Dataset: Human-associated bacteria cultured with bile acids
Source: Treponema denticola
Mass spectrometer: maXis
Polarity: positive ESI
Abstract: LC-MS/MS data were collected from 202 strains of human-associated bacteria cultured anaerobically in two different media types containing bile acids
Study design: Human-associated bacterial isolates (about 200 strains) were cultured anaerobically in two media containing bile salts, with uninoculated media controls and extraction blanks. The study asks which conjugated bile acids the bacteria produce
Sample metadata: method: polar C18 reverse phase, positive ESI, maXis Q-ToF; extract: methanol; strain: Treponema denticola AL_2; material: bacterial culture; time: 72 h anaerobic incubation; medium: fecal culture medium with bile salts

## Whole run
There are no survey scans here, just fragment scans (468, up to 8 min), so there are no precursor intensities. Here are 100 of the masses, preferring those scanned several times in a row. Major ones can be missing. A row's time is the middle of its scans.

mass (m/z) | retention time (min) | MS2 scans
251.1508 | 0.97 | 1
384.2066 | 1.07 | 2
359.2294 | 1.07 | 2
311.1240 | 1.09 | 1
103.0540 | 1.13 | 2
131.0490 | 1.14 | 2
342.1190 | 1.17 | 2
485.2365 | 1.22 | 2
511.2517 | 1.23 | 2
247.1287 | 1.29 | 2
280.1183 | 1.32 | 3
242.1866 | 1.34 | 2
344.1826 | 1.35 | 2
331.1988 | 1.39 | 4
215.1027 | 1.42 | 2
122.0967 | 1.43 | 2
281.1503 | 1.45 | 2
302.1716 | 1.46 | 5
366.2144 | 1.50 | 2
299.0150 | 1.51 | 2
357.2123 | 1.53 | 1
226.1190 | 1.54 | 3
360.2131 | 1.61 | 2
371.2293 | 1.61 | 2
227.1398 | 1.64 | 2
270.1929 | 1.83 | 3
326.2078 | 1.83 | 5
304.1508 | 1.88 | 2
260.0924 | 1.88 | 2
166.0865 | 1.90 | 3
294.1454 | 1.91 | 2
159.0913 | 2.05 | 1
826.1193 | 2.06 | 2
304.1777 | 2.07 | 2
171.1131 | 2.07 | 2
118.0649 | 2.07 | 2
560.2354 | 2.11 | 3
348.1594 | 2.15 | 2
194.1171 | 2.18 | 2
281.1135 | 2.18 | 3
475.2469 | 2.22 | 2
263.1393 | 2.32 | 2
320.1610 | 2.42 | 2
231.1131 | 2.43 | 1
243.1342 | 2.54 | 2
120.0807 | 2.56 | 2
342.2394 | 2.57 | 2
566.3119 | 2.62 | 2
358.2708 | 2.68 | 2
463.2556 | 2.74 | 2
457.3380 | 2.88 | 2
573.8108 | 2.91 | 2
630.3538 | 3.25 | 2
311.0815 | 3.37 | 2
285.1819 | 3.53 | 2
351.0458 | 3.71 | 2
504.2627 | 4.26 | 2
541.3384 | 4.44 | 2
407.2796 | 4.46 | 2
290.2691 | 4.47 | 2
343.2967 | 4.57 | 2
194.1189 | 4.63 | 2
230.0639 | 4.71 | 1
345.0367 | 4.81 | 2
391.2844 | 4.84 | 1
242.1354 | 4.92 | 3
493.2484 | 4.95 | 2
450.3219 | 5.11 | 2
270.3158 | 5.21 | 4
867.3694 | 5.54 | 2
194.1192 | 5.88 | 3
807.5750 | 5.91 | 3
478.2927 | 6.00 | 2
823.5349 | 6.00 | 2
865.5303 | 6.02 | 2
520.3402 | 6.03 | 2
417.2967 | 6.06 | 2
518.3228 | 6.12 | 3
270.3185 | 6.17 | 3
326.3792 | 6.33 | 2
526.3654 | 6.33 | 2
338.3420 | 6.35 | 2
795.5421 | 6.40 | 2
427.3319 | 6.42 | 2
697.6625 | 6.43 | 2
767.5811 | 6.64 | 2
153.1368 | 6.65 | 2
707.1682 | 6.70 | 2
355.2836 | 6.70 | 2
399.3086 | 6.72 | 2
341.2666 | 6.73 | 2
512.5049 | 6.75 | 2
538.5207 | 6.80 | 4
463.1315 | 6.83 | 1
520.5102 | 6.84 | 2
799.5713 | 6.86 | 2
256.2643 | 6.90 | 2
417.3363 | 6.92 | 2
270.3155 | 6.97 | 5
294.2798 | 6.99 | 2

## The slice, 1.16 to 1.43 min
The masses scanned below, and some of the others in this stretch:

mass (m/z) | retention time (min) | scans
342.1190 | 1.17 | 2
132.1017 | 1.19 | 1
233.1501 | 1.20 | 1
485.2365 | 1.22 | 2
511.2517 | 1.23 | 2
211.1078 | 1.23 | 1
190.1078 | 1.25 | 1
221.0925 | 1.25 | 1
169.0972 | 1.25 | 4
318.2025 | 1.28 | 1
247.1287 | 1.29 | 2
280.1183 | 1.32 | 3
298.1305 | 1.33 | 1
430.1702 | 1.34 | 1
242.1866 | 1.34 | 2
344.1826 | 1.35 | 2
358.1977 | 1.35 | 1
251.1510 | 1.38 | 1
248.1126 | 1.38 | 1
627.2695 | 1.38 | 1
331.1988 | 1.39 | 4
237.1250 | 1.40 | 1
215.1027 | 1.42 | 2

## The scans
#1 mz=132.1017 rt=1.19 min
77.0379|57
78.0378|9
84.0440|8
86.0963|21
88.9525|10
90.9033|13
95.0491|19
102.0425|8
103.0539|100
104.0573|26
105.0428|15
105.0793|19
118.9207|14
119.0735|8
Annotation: Ion formula probably C6H14NO2+. Much of the strong signal is not assigned to this ion.

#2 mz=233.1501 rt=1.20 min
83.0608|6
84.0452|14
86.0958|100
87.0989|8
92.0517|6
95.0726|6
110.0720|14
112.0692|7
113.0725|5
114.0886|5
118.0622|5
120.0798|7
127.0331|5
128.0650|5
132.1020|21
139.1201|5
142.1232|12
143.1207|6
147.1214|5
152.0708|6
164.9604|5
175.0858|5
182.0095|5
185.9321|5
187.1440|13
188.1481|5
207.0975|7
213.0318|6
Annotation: Likely formula C10H20N2O4 ([M+H]+, ion C10H21N2O4+). Confidence 0.78.
Annotated peaks:
- 187.1440 = C9H19N2O2+ (CH2O2 lost)
- 152.0708 = C8H10NO2+
- 142.1232 = C8H16NO+ (C2H5NO3 lost)
- 132.1020 = C6H14NO2+ (C4H7NO2 lost)
- 120.0798 = C8H10N+
- 86.0958 = C5H12N+ (C5H9NO4 lost)
- 84.0452 = C4H6NO+ (C6H15NO3 lost)
- 83.0608 = C4H7N2+ (C6H14O4 lost)

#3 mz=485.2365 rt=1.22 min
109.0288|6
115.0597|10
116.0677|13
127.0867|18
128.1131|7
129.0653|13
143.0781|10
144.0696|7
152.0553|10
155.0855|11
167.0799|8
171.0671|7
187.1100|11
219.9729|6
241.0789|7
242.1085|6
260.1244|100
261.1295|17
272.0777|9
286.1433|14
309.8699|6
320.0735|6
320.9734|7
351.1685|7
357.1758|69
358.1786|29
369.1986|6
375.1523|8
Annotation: Ion formula probably C20H33N6O8+. This scan alone may not settle the call. Confidence 0.64.
Annotated peaks:
- 369.1986 = C13H29N4O8+ (C7H4N2 lost)
- 357.1758 = C15H25N4O6+ (C5H8N2O2 lost)
- 286.1433 = C17H20NO3+ (C3H13N5O5 lost)
- 260.1244 = C10H18N3O5+
- 242.1085 = C5H16N5O6+
- 187.1100 = C11H13N3+•
- 171.0671 = C9H7N4+
- 155.0855 = C12H11+
- 152.0553 = C4H10NO5+
- 129.0653 = C5H9N2O2+
- 127.0867 = C6H11N2O+
- 109.0288 = C6H5O2+

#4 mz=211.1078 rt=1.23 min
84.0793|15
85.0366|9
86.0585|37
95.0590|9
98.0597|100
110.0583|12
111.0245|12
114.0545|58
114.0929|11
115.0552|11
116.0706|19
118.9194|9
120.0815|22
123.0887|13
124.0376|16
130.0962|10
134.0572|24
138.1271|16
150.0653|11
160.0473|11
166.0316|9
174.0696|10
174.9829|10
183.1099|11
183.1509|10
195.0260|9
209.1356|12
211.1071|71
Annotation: Likely formula C10H14N2O3 ([M+H]+, ion C10H15N2O3+).

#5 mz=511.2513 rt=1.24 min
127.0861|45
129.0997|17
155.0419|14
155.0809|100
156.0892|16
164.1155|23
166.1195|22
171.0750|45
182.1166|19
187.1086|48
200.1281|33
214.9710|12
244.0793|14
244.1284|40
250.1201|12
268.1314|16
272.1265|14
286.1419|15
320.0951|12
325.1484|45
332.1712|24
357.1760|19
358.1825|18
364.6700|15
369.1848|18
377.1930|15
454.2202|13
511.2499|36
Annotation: Ion formula probably C22H35N6O8+. Confidence 0.55.
Structure candidates for C22H34N6O8 [M+H]+, most likely first:
- CC(NC(=O)C1CCCN1C(=O)CNC(=O)C1CC(O)CN1C(=O)C1CCCN1C(=O)CN)C(=O)O (0.22)
- something else (0.78)
Annotated peaks:
- 511.2499 = precursor
- 454.2202 = C21H32N3O8+ (CH3N3 lost)
- 358.1825 = C15H26N4O6+•
- 357.1760 = C15H25N4O6+ (C7H10N2O2 lost)
- 325.1484 = C14H21N4O5+ (C8H14N2O3 lost)
- 320.0951 = C10H16N4O8+•
- 272.1265 = C16H18NO3+
- 244.1284 = C10H18N3O4+
- 244.0793 = C8H12N4O5+•
- 200.1281 = C10H18NO3+
- 182.1166 = C10H16NO2+
- 171.0750 = C5H9N5O2+•
- 155.0809 = C7H11N2O2+
- 127.0861 = C6H11N2O+

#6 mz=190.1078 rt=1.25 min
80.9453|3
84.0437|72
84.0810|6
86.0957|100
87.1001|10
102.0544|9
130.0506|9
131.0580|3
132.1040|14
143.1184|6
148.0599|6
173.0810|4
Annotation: Composition C8H16NO4+; not identified further. Confidence 1.00.
Annotated peaks:
- 148.0599 = C5H10NO4+ (C3H6 lost)
- 130.0506 = C5H8NO3+ (C3H8O lost)
- 102.0544 = C4H8NO2+ (C4H8O2 lost)
- 86.0957 = C5H12N+ (C3H4O4 lost)
- 84.0810 = C5H10N+ (C3H6O4 lost)
- 84.0437 = C4H6NO+ (C4H10O3 lost)

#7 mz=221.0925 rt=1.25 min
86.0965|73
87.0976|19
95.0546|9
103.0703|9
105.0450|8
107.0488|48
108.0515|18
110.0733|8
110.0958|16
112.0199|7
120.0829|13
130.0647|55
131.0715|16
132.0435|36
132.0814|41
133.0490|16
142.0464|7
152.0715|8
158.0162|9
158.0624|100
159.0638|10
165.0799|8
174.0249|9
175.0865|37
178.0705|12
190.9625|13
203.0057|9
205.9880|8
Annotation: Ion formula probably C11H13N2O3+.

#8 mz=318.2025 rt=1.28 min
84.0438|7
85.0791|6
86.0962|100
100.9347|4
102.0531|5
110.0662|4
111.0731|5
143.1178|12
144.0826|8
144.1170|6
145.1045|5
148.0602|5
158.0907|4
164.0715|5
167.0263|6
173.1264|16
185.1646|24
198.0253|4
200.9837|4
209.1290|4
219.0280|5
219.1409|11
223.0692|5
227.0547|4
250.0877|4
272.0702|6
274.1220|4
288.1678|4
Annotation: Likely formula C14H27N3O5 ([M+H]+, ion C14H28N3O5+). Confidence 0.78.
Structure candidates for C14H27N3O5 [M+H]+, most likely first:
- Ile-Ser-Val, CCC(C)C(N)C(=O)NC(CO)C(=O)NC(C(=O)O)C(C)C (0.15)
- Val-Ile-Ser, CCC(C)C(NC(=O)C(N)C(C)C)C(=O)NC(CO)C(=O)O (0.09)
- Leu-Val-Ser, CC(C)CC(N)C(=O)NC(C(=O)NC(CO)C(=O)O)C(C)C (0.08)
- Ile-Val-Ser, CCC(C)C(N)C(=O)NC(C(=O)NC(CO)C(=O)O)C(C)C (0.06)
- Val-Leu-Ser, CC(C)CC(NC(=O)C(N)C(C)C)C(=O)NC(CO)C(=O)O (0.06)
- something else (0.56)
Annotated peaks:
- 209.1290 = C11H17N2O2+
- 185.1646 = C10H21N2O+ (C4H7NO4 lost)
- 148.0602 = C5H10NO4+ (C9H18N2O lost)
- 143.1178 = C7H15N2O+ (C7H13NO4 lost)
- 86.0962 = C5H12N+
- 84.0438 = C4H6NO+

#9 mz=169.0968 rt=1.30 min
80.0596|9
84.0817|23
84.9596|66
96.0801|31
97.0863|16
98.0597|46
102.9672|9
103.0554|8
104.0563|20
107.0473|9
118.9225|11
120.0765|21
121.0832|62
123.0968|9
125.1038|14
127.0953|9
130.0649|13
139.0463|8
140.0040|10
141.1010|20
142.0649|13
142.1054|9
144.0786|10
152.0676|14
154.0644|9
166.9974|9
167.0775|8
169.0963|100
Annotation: Ion formula probably C8H13N2O2+.

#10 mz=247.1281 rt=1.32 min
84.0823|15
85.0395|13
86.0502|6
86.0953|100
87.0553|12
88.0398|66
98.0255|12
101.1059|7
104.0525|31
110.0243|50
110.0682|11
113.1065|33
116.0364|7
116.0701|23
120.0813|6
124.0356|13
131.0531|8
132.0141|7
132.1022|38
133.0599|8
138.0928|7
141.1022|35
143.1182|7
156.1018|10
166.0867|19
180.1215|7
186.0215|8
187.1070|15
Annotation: [M+H]+ of C10H18N2O5; a weak lead is aspartylleucine, CC(C)CC(NC(=O)C(N)CC(=O)O)C(=O)O or something close to it. Confidence 0.58. Class: Carboxylic acids and derivatives.
Structure candidates for C10H18N2O5 [M+H]+, most likely first:
- aspartylleucine, CC(C)CC(NC(=O)C(N)CC(=O)O)C(=O)O (0.23)
- Asp-Ile, CCC(C)C(NC(=O)C(N)CC(=O)O)C(=O)O (0.04)
- beta-Aspartylleucine, CC(C)CC(NC(=O)CC(N)C(=O)O)C(=O)O (0.03)
- something else (0.70)
Annotated peaks:
- 187.1070 = C8H15N2O3+ (C2H4O2 lost)
- 166.0867 = C9H12NO2+
- 156.1018 = C8H14NO2+ (C2H5NO3 lost)
- 143.1182 = C7H15N2O+ (C3H4O4 lost)
- 141.1022 = C7H13N2O+ (C3H6O4 lost)
- 133.0599 = C4H9N2O3+ (C6H10O2 lost)
- 132.1022 = C6H14NO2+ (C4H5NO3 lost)
- 120.0813 = C8H10N+
- 116.0701 = C5H10NO2+ (C5H9NO3 lost)
- 113.1065 = C6H13N2+ (C4H6O5 lost)
- 110.0243 = C5H4NO2+
- 88.0398 = C3H6NO2+ (C7H13NO3 lost)
- 87.0553 = C3H7N2O+ (C7H12O4 lost)
- 86.0953 = C5H12N+ (C5H7NO5 lost)
- 85.0395 = C3H5N2O+ (C7H14O4 lost)

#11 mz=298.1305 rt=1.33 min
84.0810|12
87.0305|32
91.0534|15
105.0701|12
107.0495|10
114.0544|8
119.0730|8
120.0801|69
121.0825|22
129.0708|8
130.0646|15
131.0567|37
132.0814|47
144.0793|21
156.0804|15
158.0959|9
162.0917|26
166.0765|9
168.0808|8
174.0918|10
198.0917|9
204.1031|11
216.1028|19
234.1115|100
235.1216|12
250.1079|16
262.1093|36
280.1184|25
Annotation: Likely formula C14H19NO6 ([M+H]+, ion C14H20NO6+). Confidence 0.90.
Structure candidates for C14H19NO6 [M+H]+, most likely first:
- O=C(O)C(Cc1ccccc1)NCC(=O)C(O)C(O)CO (0.11)
- O=C(O)C(Cc1ccccc1)NCC1(O)OCC(O)C1O (0.09)
- O=CC(NC(Cc1ccccc1)C(=O)O)C(O)C(O)CO (in silico) (0.05)
- something else (0.75)
Annotated peaks:
- 280.1184 = C14H18NO5+ (H2O lost)
- 250.1079 = C13H16NO4+ (CH4O2 lost)
- 234.1115 = C13H16NO3+ (CH2O2 + H2O lost)
- 198.0917 = C13H12NO+
- 174.0918 = C11H12NO+ (C3H8O5 lost)
- 168.0808 = C12H10N+
- 162.0917 = C10H12NO+ (C4H8O5 lost)
- 158.0959 = C11H12N+ (C3H8O6 lost)
- 156.0804 = C11H10N+
- 132.0814 = C9H10N+ (C5H10O6 lost)
- 130.0646 = C9H8N+ (C5H12O6 lost)
- 120.0801 = C8H10N+ (C6H10O6 lost)
- 114.0544 = C5H8NO2+ (C9H12O4 lost)
- 107.0495 = C7H7O+ (C7H13NO5 lost)
- 105.0701 = C8H9+ (C6H11NO6 lost)
- 91.0534 = C7H7+
- 84.0810 = C5H10N+

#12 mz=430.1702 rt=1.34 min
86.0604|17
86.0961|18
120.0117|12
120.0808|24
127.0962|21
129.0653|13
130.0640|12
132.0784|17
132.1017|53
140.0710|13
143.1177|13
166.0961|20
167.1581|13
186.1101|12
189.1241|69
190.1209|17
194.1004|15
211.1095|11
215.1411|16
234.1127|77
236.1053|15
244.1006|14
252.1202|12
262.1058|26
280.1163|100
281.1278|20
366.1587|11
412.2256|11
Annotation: Likely formula C19H27NO10 ([M+H]+, ion C19H28NO10+). This scan alone may not settle the call. Confidence 0.91.
Annotated peaks:
- 280.1163 = C14H18NO5+ (C5H10O5 lost)
- 262.1058 = C14H16NO4+ (C5H12O6 lost)
- 236.1053 = C16H14NO+
- 234.1127 = C13H16NO3+ (C6H12O7 lost)
- 140.0710 = C7H10NO2+
- 132.1017 = C6H14NO2+
- 130.0640 = C9H8N+
- 120.0808 = C8H10N+
- 86.0961 = C5H12N+
- 86.0604 = C4H8NO+

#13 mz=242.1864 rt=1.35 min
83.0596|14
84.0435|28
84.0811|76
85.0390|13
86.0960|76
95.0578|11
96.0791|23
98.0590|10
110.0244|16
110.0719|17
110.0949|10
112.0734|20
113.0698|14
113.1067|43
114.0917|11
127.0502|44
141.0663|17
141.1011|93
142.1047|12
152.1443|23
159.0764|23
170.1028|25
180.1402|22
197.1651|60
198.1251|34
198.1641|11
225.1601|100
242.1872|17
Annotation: Ion formula probably C12H24N3O2+. Confidence 0.64.
Structure candidates for C12H23N3O2 [M+H]+, most likely first:
- 3-(4-aminobutyl)-6-(2-methylpropyl)piperazine-2,5-dione, CC(C)CC1NC(=O)C(CCCCN)NC1=O (0.07)
- CC(C)CNC(=O)CN1CCC(C(N)=O)CC1 (0.04)
- something else (0.89)
Annotated peaks:
- 242.1872 = precursor
- 225.1601 = C12H21N2O2+ (NH3 lost)
- 197.1651 = C11H21N2O+ (CH3NO lost)
- 141.1011 = C7H13N2O+ (C5H11NO lost)
- 141.0663 = C6H9N2O2+ (C6H15N lost)
- 127.0502 = C5H7N2O2+ (C7H17N lost)
- 114.0917 = C6H12NO+ (C6H12N2O lost)
- 113.1067 = C6H13N2+ (C6H11NO2 lost)
- 113.0698 = C5H9N2O+ (C7H15NO lost)
- 110.0719 = C5H8N3+ (C7H16O2 lost)
- 110.0244 = C5H4NO2+
- 98.0590 = C5H8NO+ (C7H16N2O lost)
- 86.0960 = C5H12N+ (C7H12N2O2 lost)
- 85.0390 = C3H5N2O+ (C9H19NO lost)
- 84.0811 = C5H10N+ (C7H14N2O2 lost)
- 84.0435 = C4H6NO+ (C8H18N2O lost)
- 83.0596 = C4H7N2+ (C8H17NO2 lost)

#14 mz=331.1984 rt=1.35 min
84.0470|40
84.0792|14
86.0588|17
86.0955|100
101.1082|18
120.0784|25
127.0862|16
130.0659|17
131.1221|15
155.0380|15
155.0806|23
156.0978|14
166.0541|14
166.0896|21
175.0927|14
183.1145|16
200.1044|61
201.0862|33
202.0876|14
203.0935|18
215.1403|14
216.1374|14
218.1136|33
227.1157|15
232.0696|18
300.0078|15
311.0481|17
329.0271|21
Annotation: Composition C14H27N4O5+; not identified further. This scan alone may not settle the call.

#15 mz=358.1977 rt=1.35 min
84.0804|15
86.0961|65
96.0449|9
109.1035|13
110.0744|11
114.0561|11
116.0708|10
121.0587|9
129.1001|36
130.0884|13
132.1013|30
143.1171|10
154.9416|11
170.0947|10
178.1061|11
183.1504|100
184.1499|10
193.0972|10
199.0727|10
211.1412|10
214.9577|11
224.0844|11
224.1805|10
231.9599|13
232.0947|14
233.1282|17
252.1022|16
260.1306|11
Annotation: Ion formula probably C16H28N3O6+.

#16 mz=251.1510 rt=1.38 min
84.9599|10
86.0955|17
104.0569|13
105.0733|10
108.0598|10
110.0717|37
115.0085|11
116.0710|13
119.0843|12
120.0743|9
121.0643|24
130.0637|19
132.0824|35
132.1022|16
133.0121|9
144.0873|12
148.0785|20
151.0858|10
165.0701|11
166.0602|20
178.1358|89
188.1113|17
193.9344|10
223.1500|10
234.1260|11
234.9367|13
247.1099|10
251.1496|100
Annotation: Ion formula probably C12H19N4O2+. This scan alone may not settle the call.

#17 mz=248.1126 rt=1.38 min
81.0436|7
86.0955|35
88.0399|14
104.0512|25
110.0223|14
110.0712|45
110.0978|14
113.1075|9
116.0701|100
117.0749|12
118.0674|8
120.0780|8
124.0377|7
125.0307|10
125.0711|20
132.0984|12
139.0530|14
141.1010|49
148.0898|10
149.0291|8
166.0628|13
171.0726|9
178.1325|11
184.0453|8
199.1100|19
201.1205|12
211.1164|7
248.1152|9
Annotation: Precursor loses C5H8O4 to 116.0701. Low-mass fragments fit 125.0711 C6H9N2O+, 116.0701 C5H10NO2+, 113.1075 C6H13N2+, 88.0399 C3H6NO2+, 86.0955 C5H12N+. Possible markers: 86.0955 (leucine or isoleucine immonium). Formula: undetermined. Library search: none.

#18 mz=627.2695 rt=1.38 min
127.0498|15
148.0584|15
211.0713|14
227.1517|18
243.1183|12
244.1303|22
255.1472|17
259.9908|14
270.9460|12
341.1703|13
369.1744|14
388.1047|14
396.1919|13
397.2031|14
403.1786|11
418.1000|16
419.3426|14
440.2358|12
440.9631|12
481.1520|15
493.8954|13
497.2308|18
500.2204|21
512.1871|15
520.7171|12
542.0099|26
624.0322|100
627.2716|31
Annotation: Low-mass fragments fit 127.0498 C5H7N2O2+. Formula: undetermined. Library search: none.

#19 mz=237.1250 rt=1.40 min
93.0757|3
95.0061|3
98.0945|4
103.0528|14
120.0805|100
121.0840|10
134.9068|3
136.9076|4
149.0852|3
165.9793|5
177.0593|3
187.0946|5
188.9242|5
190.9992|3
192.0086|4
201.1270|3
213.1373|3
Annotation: Likely formula C12H16N2O3 ([M+H]+, ion C12H17N2O3+). This scan alone may not settle the call. Confidence 0.93.
Annotated peaks:
- 120.0805 = C8H10N+ (C4H7NO3 lost)

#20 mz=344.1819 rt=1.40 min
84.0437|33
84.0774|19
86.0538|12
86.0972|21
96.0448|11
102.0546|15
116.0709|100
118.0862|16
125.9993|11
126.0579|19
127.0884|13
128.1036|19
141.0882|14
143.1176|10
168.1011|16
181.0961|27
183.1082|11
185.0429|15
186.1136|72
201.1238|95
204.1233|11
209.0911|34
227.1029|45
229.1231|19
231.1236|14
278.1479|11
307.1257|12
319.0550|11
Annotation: Likely formula C15H25N3O6 ([M+H]+, ion C15H26N3O6+). Confidence 0.72.
Structure candidates for C15H25N3O6 [M+H]+, most likely first:
- Glu-Val-Pro, CC(C)C(NC(=O)C(N)CCC(=O)O)C(=O)N1CCCC1C(=O)O (0.07)
- Asp-Leu-Pro, CC(C)CC(NC(=O)C(N)CC(=O)O)C(=O)N1CCCC1C(=O)O (0.07)
- Asp-Ile-Pro, CCC(C)C(NC(=O)C(N)CC(=O)O)C(=O)N1CCCC1C(=O)O (0.06)
- something else (0.80)
Annotated peaks:
- 278.1479 = C14H20N3O3+
- 231.1236 = C11H19O5+ (C4H7N3O lost)
- 227.1029 = C10H15N2O4+ (C5H11NO2 lost)
- 209.0911 = C10H13N2O3+ (C5H13NO3 lost)
- 204.1233 = C9H18NO4+ (C6H8N2O2 lost)
- 201.1238 = C9H17N2O3+ (C6H9NO3 lost)
- 185.0429 = C6H7N3O4+•
- 181.0961 = C9H13N2O2+ (C6H13NO4 lost)
- 168.1011 = C9H14NO2+ (C6H12N2O4 lost)
- 143.1176 = C7H15N2O+
- 118.0862 = C5H12NO2+
- 116.0709 = C5H10NO2+
- 102.0546 = C4H8NO2+
- 96.0448 = C5H6NO+
- 86.0972 = C5H12N+
- 84.0437 = C4H6NO+

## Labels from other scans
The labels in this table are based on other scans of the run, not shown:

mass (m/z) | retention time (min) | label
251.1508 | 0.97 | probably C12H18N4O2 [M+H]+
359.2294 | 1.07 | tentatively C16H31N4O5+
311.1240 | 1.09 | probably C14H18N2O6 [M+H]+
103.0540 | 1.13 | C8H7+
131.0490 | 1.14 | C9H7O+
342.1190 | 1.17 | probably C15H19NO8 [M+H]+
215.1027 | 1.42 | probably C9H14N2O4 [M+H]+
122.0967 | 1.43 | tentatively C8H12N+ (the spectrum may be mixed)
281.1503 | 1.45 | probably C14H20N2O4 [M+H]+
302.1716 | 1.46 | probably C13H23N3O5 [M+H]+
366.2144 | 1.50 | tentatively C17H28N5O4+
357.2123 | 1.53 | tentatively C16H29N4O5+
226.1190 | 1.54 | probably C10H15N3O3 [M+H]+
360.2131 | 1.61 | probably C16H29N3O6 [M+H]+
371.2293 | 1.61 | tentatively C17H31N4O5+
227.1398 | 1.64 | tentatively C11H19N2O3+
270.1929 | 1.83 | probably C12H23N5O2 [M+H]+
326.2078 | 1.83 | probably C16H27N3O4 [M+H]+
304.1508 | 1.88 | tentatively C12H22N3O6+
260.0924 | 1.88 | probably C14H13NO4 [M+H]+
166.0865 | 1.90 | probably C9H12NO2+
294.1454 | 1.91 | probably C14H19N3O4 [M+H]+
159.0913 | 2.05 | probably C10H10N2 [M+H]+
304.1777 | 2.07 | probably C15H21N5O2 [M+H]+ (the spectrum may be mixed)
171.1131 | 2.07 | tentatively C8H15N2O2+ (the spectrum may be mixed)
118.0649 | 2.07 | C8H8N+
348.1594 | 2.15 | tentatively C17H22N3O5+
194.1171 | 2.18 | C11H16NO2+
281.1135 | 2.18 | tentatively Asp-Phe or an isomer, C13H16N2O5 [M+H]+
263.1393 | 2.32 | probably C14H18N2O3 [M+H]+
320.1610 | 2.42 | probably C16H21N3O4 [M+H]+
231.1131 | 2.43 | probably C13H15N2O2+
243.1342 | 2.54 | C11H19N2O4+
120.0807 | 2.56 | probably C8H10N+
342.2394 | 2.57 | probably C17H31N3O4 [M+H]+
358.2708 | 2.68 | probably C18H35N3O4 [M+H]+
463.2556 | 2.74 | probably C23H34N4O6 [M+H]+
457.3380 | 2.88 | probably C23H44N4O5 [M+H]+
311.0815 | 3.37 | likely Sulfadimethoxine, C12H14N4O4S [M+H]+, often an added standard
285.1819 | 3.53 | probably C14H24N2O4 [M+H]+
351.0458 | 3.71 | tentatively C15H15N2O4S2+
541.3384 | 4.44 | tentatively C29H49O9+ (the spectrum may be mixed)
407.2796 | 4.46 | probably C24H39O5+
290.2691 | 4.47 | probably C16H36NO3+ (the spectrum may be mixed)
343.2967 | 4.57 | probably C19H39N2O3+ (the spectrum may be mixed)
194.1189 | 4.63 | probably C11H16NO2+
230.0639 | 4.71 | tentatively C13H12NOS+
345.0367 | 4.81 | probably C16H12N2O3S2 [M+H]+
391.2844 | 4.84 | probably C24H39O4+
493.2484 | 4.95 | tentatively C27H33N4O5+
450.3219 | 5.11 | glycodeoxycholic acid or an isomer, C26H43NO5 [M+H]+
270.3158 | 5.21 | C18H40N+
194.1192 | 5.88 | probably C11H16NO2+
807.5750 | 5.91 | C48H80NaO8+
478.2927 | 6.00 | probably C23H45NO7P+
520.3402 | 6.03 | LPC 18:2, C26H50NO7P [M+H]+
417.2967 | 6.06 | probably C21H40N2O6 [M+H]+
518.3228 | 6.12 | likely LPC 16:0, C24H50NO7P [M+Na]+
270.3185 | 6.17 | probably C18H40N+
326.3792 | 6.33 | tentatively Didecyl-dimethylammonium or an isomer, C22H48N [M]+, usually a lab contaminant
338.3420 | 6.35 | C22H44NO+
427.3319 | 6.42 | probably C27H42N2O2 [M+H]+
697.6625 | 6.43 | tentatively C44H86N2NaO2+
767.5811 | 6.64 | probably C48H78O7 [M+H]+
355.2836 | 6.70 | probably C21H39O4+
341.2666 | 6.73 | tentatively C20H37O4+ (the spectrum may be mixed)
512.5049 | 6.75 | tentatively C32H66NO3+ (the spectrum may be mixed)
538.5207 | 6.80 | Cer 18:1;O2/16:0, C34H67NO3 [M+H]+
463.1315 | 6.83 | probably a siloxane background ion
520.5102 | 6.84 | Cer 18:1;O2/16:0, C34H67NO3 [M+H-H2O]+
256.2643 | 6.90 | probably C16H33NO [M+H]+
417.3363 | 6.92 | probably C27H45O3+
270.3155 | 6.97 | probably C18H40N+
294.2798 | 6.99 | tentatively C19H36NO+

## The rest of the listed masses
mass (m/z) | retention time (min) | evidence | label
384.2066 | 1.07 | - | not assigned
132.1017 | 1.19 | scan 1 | tentatively C6H14NO2+ (the spectrum may be mixed)
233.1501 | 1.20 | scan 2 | probably C10H20N2O4 [M+H]+
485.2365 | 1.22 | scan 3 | tentatively C20H33N6O8+
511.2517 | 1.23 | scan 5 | tentatively C22H35N6O8+
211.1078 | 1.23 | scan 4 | probably C10H14N2O3 [M+H]+
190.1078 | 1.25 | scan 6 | C8H16NO4+
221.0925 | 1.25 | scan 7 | tentatively C11H13N2O3+
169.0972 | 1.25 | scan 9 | tentatively C8H13N2O2+
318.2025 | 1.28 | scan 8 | probably C14H27N3O5 [M+H]+
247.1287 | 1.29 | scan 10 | tentatively aspartylleucine or an isomer, C10H18N2O5 [M+H]+
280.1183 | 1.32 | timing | probably [M+H-H2O]+ of the molecule that gives 298.1305 (C14H19NO6)
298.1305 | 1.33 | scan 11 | probably C14H19NO6 [M+H]+
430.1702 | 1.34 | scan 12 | probably C19H27NO10 [M+H]+
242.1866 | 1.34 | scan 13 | tentatively C12H24N3O2+
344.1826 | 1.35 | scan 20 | probably C15H25N3O6 [M+H]+
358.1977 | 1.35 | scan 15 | tentatively C16H28N3O6+
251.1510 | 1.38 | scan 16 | tentatively C12H19N4O2+
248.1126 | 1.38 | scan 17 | not assigned
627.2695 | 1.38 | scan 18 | not assigned
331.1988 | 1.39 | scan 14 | probably C14H27N4O5+
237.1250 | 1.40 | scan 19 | probably C12H16N2O3 [M+H]+
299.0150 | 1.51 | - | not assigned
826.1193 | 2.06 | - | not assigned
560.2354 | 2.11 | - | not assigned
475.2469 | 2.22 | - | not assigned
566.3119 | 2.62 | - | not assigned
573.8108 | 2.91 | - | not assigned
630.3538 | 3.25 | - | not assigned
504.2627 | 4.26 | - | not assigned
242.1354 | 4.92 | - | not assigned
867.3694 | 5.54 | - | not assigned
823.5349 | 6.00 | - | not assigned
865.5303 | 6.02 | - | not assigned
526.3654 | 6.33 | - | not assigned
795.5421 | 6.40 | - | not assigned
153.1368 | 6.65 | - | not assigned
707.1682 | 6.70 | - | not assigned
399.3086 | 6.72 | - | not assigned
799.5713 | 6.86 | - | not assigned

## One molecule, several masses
- At 1.33 min, 2 masses probably come from one molecule, C14H19NO6: 298.1305 [M+H]+ and 280.1183 [M+H-H2O]+.